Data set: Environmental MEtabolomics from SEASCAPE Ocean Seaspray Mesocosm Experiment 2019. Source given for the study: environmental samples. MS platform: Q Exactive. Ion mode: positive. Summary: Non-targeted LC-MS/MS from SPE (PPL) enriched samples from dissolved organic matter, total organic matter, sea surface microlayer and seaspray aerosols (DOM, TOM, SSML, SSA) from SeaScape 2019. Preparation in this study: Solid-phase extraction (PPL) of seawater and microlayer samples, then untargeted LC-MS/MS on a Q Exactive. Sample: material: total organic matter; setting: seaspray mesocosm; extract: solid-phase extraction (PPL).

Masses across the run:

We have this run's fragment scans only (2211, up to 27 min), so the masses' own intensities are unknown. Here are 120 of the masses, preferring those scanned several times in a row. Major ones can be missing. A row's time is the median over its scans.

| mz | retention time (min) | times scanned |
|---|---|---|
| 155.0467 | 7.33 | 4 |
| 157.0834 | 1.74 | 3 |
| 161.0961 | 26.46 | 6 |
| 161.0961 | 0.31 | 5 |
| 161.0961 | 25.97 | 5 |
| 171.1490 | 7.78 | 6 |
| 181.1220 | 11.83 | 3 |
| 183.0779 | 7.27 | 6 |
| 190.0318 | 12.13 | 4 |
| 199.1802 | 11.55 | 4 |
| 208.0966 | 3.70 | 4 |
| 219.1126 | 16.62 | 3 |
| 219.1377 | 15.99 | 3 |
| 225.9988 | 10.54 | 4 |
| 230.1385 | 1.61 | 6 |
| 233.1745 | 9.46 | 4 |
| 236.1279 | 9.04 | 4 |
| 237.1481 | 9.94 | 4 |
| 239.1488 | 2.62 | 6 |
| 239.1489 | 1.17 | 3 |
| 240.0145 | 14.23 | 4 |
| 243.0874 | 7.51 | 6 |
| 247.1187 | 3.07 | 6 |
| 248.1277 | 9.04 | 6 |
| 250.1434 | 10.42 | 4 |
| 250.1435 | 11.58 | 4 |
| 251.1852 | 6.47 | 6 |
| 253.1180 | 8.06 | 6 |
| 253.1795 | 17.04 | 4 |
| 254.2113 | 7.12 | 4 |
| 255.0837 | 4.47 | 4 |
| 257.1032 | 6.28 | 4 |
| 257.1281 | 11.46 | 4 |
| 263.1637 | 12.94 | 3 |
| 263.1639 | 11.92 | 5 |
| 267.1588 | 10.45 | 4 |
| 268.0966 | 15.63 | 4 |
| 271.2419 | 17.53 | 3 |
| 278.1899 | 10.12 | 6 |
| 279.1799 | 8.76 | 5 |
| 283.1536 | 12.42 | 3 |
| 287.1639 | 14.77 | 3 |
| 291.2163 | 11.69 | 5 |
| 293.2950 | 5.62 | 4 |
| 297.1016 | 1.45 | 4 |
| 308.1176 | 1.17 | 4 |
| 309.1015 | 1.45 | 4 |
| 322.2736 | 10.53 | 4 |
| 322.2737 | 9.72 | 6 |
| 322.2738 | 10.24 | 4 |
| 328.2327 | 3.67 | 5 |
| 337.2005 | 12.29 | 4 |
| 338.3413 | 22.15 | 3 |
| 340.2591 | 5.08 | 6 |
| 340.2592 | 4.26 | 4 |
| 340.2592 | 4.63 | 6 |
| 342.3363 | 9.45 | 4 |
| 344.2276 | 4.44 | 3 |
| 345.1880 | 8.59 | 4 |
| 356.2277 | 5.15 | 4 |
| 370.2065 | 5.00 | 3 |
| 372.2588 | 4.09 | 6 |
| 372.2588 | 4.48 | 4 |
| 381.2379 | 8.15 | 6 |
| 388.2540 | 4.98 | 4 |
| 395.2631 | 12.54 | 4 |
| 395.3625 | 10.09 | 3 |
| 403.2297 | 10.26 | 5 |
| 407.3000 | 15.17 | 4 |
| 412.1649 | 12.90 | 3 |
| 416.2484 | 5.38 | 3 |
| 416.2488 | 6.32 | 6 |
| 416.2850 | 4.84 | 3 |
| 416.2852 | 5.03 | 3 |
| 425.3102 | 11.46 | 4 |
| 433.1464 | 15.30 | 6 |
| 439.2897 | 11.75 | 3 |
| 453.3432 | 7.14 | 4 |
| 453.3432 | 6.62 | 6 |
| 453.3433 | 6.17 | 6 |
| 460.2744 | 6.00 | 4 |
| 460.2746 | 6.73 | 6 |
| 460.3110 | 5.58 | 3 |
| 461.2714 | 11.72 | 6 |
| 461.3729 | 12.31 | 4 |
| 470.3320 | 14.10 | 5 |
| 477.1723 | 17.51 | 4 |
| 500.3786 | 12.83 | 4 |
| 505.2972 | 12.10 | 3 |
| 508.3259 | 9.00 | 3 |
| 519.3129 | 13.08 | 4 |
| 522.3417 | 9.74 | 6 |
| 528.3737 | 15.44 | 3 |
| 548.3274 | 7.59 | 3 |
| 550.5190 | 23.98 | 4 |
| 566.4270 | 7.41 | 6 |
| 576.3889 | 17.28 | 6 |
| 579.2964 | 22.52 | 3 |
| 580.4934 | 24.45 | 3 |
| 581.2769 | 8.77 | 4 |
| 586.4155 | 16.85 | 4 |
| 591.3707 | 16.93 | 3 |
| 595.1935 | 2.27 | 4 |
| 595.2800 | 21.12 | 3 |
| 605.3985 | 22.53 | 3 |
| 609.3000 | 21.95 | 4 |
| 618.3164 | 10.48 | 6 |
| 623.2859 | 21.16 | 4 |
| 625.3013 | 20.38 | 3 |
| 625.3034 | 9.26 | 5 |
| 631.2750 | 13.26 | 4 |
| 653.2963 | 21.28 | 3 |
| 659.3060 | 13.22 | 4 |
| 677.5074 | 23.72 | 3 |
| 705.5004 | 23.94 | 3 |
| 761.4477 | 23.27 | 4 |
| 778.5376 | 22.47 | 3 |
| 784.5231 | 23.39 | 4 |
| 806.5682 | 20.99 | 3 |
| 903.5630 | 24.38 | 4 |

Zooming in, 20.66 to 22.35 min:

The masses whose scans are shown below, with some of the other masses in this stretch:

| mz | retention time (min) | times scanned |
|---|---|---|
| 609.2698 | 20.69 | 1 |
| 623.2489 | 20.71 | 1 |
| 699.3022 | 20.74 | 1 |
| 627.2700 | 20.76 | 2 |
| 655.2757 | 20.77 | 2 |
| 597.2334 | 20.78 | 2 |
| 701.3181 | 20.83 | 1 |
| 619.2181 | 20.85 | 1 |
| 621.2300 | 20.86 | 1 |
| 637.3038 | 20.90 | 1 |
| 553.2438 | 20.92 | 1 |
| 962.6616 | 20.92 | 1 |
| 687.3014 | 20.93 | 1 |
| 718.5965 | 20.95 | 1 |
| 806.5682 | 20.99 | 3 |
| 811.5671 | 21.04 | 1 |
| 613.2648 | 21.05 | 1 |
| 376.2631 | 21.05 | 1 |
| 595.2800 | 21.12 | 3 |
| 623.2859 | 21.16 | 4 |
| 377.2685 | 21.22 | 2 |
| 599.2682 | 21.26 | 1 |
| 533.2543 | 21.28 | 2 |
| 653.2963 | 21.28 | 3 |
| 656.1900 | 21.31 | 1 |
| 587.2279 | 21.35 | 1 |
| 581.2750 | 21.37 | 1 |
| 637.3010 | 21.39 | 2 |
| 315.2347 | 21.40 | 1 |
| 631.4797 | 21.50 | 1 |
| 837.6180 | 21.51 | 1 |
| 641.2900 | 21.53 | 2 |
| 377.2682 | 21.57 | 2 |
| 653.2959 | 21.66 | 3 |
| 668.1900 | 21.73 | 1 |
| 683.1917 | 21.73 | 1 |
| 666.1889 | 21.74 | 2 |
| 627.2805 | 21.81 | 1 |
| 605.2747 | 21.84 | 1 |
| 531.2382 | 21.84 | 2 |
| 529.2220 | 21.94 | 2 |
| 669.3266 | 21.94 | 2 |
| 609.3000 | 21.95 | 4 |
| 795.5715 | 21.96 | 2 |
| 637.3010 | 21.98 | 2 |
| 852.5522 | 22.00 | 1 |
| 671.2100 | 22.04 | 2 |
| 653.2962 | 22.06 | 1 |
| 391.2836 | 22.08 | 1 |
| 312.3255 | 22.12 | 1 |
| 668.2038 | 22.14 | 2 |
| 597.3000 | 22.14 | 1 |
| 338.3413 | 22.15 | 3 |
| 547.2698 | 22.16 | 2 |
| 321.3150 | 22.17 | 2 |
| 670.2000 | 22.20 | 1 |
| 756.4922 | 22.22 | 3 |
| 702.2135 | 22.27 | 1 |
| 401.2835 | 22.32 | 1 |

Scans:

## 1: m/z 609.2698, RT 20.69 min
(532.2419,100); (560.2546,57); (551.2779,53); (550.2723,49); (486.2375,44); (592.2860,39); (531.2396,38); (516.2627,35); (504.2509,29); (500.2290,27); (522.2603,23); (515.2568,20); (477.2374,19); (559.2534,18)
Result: Composition C35H37N4O6+; not identified further. This scan alone may not settle the call.

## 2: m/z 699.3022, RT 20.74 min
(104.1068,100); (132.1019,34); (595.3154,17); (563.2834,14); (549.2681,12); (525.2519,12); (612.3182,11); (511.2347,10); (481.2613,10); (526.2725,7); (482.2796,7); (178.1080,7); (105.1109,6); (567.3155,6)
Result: Fragments with one fitting formula: 132.1019 C6H14NO2+, 104.1068 C5H14NO+. Commonly read as 104.1068 (choline), though other structures fit.

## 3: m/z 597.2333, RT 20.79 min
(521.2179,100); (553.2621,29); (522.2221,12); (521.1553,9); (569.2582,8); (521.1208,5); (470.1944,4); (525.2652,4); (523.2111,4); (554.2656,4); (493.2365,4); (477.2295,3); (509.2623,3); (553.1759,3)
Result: C33H33N4O7+; most likely C33H32N4O7 as [M+H]+. No structure assigned. Likely class: Tetrapyrroles and derivatives. This scan alone may not settle the call.
Peaks: m/z 521.2179 C31H29N4O4+

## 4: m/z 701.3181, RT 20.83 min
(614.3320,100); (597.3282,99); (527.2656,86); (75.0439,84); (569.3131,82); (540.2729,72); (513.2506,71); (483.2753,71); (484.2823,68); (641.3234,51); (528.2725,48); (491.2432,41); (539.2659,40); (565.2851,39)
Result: Mass differences fit C6H10O5 to 539.2659. Fragments with one fitting formula: 75.0439 C3H7O2+.

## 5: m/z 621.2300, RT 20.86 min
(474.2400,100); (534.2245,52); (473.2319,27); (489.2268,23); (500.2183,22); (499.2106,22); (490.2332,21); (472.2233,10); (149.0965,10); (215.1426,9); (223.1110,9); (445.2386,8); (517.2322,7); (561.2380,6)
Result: Ion formula probably C33H34N4NaO7+. This ion alone may not settle the call.
Peaks: m/z 517.2322 C30H33N2O6+ | m/z 490.2332 C28H32N3O5+ | m/z 474.2400 C31H33NNaO2+ | m/z 445.2386 C30H29N4+ | m/z 223.1110 C16H15O+ | m/z 215.1426 C15H19O+ | m/z 149.0965 C10H13O+

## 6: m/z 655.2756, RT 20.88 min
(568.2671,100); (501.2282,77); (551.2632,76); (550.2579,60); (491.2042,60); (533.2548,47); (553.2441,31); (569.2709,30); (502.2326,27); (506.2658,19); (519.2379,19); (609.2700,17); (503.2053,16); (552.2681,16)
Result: Ion formula probably C36H39N4O8+. Likely class: Tetrapyrroles and derivatives.
Peaks: m/z 609.2700 C35H37N4O6+ | m/z 568.2671 C33H36N4O5+• | m/z 553.2441 C32H33N4O5+ | m/z 550.2579 C35H36NO5+ | m/z 533.2548 C33H33N4O3+ | m/z 503.2053 C30H31O7+ | m/z 501.2282 C32H29N4O2+ | m/z 491.2042 C27H29N3O6+•

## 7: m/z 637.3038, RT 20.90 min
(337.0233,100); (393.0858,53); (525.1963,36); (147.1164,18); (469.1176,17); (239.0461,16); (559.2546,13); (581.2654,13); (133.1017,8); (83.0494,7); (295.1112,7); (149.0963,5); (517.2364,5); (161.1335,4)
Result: Tentatively CC(C)(C)c1ccc(OP2(=O)OCC3(CO2)COP(=O)(Oc2ccc(C(C)(C)C)cc2C(C)(C)C)OC3)c(C(C)(C)C)c1 (C33H50O8P2, [M+H]+). This scan alone may not settle the call.
Ranked candidates for C33H50O8P2 [M+H]+: CC(C)(C)c1ccc(OP2(=O)OCC3(CO2)COP(=O)(Oc2ccc(C(C)(C)C)cc2C(C)(C)C)OC3)c(C(C)(C)C)c1, p=0.60 | other, p=0.40
Peaks: m/z 469.1176 C21H27O8P2+ | m/z 393.0858 C15H23O8P2+ | m/z 337.0233 C11H15O8P2+ | m/z 295.1112 C22H15O+ | m/z 239.0461 C11H12O4P+ | m/z 149.0963 C10H13O+ | m/z 147.1164 C11H15+ | m/z 133.1017 C10H13+ | m/z 83.0494 C5H7O+

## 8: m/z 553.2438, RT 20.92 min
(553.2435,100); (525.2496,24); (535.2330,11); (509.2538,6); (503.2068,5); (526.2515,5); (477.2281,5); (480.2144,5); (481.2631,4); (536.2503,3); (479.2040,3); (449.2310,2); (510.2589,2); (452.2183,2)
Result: C32H33N4O5+; most likely C32H32N4O5 as [M+H]+. No structure assigned.
Peaks: m/z 553.2435 C32H33N4O5+ precursor | m/z 535.2330 C32H31N4O4+ | m/z 525.2496 C31H33N4O4+ | m/z 509.2538 C31H33N4O3+ | m/z 503.2068 C31H27N4O3+ | m/z 480.2144 C29H28N4O3+• | m/z 477.2281 C30H29N4O2+

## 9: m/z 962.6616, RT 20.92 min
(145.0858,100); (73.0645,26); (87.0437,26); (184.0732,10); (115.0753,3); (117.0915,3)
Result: Fragments with one fitting formula: 145.0858 C7H13O3+, 87.0437 C4H7O2+, 73.0645 C4H9O+.

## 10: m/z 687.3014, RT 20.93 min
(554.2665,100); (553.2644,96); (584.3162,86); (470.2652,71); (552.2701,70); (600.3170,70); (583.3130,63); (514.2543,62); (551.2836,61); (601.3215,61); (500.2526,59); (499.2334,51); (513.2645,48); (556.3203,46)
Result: Ranked ion formulas (unconfirmed): C31H52NaO13S+, score 0.20.

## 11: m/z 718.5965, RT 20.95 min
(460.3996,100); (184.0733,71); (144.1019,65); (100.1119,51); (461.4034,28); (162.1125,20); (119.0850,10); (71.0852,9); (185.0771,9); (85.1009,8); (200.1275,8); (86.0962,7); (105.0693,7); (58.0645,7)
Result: Fragments with one fitting formula: 162.1125 C7H16NO3+, 144.1019 C7H14NO2+, 119.0850 C9H11+, 100.1119 C6H14N+, 86.0962 C5H12N+, 85.1009 C6H13+, 71.0852 C5H11+.

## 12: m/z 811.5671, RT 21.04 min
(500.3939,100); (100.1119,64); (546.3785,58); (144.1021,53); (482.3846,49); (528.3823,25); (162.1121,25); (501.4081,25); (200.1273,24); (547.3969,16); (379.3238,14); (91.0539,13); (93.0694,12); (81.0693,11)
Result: Fragments with one fitting formula: 162.1121 C7H16NO3+, 144.1021 C7H14NO2+, 100.1119 C6H14N+, 93.0694 C7H9+, 91.0539 C7H7+, 81.0693 C6H9+.

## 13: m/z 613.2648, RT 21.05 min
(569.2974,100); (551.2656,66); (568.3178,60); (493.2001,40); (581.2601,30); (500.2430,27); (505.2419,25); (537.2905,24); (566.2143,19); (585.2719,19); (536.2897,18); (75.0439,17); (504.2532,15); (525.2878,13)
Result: Ion formula probably C34H37N4O7+. This scan alone may not settle the call.

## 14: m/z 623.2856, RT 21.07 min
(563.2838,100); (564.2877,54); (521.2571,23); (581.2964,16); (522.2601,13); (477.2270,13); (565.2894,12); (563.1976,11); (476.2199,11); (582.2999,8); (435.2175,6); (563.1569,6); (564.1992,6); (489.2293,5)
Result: Ion formula probably C36H39N4O6+. This scan alone may not settle the call.

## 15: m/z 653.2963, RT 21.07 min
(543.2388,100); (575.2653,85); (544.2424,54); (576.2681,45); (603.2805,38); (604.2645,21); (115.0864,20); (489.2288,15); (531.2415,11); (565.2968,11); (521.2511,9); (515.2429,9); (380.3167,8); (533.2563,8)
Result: Fragments with one fitting formula: 115.0864 C5H11N2O+.

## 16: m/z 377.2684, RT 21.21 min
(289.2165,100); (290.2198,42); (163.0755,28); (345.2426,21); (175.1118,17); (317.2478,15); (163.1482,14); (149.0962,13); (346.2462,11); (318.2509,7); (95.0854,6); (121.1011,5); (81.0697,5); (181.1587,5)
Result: C23H37O4+; most likely C23H36O4 as [M+H]+. No structure assigned.
Peaks: m/z 345.2426 C22H33O3+ | m/z 317.2478 C21H33O2+ | m/z 289.2165 C19H29O2+ | m/z 181.1587 C12H21O+ | m/z 175.1118 C12H15O+ | m/z 163.1482 C12H19+ | m/z 163.0755 C10H11O2+ | m/z 149.0962 C10H13O+ | m/z 121.1011 C9H13+ | m/z 95.0854 C7H11+ | m/z 81.0697 C6H9+

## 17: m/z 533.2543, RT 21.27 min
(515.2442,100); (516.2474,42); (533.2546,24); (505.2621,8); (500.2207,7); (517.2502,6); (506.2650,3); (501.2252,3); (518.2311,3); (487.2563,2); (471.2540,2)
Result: Ion formula probably C33H33N4O3+.
Peaks: m/z 533.2546 C33H33N4O3+ precursor | m/z 515.2442 C33H31N4O2+

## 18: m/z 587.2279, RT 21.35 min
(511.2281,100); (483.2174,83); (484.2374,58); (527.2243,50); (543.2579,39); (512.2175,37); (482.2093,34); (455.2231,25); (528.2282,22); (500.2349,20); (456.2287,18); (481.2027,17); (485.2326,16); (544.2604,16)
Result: Ion formula probably C35H31N4O5+. This scan alone may not settle the call.
Ranked candidates for C35H30N4O5 [M+H]+: C=CC1=C(C)c2cc3[nH]c(c(C=CC(=O)O)c3C)c3c4nc(cc5[nH]c(cc1n2)c(C)c5C=C)C(C)=C4C(=O)C3C(=O)OC, p=0.27 | other, p=0.73
Peaks: m/z 485.2326 C32H29N4O+ | m/z 484.2374 C33H30N3O+ | m/z 481.2027 C32H25N4O+ | m/z 455.2231 C31H27N4+

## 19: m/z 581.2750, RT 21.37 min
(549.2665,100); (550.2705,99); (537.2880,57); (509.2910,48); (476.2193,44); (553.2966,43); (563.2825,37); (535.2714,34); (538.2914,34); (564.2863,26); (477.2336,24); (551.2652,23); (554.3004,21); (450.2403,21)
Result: Ion formula probably C34H37N4O5+. This scan alone may not settle the call.

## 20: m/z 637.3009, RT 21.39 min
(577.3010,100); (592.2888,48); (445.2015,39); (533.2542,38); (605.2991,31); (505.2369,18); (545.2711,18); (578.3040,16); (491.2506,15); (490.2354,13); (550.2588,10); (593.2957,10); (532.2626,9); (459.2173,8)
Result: Composition C37H41N4O6+; not identified further. This scan alone may not settle the call.

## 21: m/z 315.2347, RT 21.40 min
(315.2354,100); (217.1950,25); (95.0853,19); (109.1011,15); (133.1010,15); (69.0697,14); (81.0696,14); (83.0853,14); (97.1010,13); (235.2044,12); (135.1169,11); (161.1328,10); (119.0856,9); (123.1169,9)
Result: Ranked ion formulas (unconfirmed): C18H35O2S+, score 0.82. If C18H35O2S+: fragments: 217.1950 C16H25+, 161.1328 C12H17+, 135.1169 C10H15+, 133.1010 C10H13+, 123.1169 C9H15+, 119.0856 C9H11+, 109.1011 C8H13+, 97.1010 C7H13+, 95.0853 C7H11+, 83.0853 C6H11+, 81.0696 C6H9+, 69.0697 C5H9+.

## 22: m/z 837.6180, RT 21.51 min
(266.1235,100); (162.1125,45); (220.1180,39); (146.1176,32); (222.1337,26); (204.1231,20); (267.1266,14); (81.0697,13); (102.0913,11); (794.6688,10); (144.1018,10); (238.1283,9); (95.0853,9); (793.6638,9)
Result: Fragments with one fitting formula: 162.1125 C7H16NO3+, 146.1176 C7H16NO2+, 144.1018 C7H14NO2+, 102.0913 C5H12NO+, 95.0853 C7H11+, 81.0697 C6H9+.

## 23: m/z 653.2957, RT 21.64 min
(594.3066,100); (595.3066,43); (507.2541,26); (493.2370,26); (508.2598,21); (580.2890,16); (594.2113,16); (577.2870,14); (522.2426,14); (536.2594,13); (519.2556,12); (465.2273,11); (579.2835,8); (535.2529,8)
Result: Ion formula probably C37H41N4O7+. This scan alone may not settle the call.

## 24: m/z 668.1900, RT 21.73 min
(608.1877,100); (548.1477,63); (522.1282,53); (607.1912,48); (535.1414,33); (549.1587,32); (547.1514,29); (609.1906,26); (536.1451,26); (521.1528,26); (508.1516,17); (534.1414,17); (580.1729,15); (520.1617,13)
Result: Ranked ion formulas (unconfirmed): C32H34N3O11S+, score 0.13.

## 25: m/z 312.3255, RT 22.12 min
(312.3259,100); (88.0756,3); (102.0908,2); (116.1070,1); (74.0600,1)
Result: C20H42NO+; most likely C20H41NO as [M+H]+. No structure assigned. Likely class: Fatty Acyls.
Ranked candidates for C20H41NO [M+H]+: Icosanamide, CCCCCCCCCCCCCCCCCCCC(N)=O, p=0.50 | 3,7,11,15-tetramethylhexadecanamide, CC(C)CCCC(C)CCCC(C)CCCC(C)CC(N)=O, p=0.04 | other, p=0.46
Peaks: m/z 312.3259 C20H42NO+ precursor | m/z 116.1070 C6H14NO+ | m/z 102.0908 C5H12NO+ | m/z 88.0756 C4H10NO+ | m/z 74.0600 C3H8NO+

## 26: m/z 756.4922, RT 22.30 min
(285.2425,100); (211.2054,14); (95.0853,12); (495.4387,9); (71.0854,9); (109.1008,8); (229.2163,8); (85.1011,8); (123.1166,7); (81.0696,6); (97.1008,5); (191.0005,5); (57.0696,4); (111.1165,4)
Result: Probably SQDG 28:0, C37H70O12S, as [M+NH4]+.
Peaks: m/z 285.2425 C17H33O3+ | m/z 229.2163 C14H29O2+ | m/z 211.2054 C14H27O+ | m/z 191.0005 C6H7O5S+ | m/z 123.1166 C9H15+ | m/z 109.1008 C8H13+ | m/z 97.1008 C7H13+ | m/z 95.0853 C7H11+ | m/z 85.1011 C6H13+ | m/z 81.0696 C6H9+ | m/z 71.0854 C5H11+ | m/z 57.0696 C4H9+

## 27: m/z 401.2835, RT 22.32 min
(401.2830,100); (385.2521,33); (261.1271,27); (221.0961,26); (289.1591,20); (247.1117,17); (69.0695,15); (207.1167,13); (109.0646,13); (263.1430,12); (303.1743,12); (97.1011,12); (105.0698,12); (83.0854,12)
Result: Ranked ion formulas (unconfirmed): C29H37O+, score 0.89. If C29H37O+: assigned ions: 385.2521 C28H33O+, 303.1743 C22H23O+, 289.1591 C21H21O+, 263.1430 C19H19O+, 261.1271 C19H17O+, 247.1117 C18H15O+, 221.0961 C16H13O+, 207.1167 C16H15+, 109.0646 C7H9O+, 105.0698 C8H9+, 97.1011 C7H13+, 83.0854 C6H11+, 69.0695 C5H9+.

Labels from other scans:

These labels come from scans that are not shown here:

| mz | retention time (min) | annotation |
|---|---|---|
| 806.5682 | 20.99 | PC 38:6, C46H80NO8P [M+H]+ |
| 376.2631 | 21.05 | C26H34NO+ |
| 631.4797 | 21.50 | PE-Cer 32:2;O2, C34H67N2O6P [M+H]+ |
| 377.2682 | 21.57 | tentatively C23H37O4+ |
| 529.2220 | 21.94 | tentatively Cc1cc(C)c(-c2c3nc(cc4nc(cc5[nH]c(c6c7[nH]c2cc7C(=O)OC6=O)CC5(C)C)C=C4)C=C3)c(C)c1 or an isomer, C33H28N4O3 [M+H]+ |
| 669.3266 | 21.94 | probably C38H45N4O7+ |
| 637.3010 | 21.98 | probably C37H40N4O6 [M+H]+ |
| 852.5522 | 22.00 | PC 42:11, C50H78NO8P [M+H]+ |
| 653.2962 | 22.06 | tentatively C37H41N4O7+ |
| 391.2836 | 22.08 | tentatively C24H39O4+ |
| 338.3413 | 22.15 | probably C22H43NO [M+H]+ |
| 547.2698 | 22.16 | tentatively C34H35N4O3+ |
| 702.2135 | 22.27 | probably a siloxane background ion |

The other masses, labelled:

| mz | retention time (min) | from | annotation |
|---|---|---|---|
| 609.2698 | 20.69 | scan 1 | probably C35H37N4O6+ |
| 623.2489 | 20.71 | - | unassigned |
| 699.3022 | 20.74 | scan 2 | unassigned |
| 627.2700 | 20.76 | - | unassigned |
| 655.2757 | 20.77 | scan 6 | tentatively C36H39N4O8+ |
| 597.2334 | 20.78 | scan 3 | probably C33H32N4O7 [M+H]+ |
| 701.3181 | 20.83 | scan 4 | unassigned |
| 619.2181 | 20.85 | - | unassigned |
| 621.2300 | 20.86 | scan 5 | tentatively C33H34N4NaO7+ |
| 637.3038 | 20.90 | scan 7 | tentatively CC(C)(C)c1ccc(OP2(=O)OCC3(CO2)COP(=O)(Oc2ccc(C(C)(C)C)cc2C(C)(C)C)OC3)c(C(C)(C)C)c1, C33H50O8P2 [M+H]+, usually a lab contaminant |
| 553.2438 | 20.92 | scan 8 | probably C32H32N4O5 [M+H]+ |
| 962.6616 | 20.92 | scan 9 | unassigned |
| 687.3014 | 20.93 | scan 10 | unassigned |
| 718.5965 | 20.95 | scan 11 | unassigned |
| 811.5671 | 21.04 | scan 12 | unassigned |
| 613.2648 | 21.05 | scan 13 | tentatively C34H37N4O7+ |
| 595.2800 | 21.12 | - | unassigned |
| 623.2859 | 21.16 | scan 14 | tentatively C36H39N4O6+ |
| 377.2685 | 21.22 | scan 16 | probably C23H36O4 [M+H]+ |
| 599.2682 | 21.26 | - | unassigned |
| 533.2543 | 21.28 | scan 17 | tentatively C33H33N4O3+ |
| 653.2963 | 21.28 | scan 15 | unassigned |
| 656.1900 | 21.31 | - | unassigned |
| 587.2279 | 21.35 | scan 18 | tentatively C35H31N4O5+ |
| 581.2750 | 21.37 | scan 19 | tentatively C34H37N4O5+ |
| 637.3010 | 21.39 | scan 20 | probably C37H41N4O6+ |
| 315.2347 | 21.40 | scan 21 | unassigned |
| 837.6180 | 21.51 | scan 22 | unassigned |
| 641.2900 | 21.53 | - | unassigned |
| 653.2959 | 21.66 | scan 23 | tentatively C37H41N4O7+ |
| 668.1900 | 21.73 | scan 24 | unassigned |
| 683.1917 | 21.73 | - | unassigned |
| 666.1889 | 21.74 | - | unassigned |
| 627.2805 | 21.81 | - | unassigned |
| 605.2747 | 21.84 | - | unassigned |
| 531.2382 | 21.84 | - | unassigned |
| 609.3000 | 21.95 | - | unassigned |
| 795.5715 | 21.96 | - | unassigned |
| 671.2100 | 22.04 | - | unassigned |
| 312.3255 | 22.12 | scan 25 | probably C20H41NO [M+H]+ |
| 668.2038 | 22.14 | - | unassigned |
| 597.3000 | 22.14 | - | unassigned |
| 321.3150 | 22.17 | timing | probably [M+H-NH3]+ of the molecule that gives 338.3413 (C22H43NO) |
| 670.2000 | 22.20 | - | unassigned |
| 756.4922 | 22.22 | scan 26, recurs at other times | likely SQDG 28:0, C37H70O12S [M+NH4]+ (perhaps background, or a peak's tail) |
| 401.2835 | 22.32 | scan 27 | unassigned |

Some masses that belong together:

- At 22.15 min, 2 masses probably come from one molecule, C22H43NO: 338.3413 [M+H]+ and 321.3150 [M+H-NH3]+.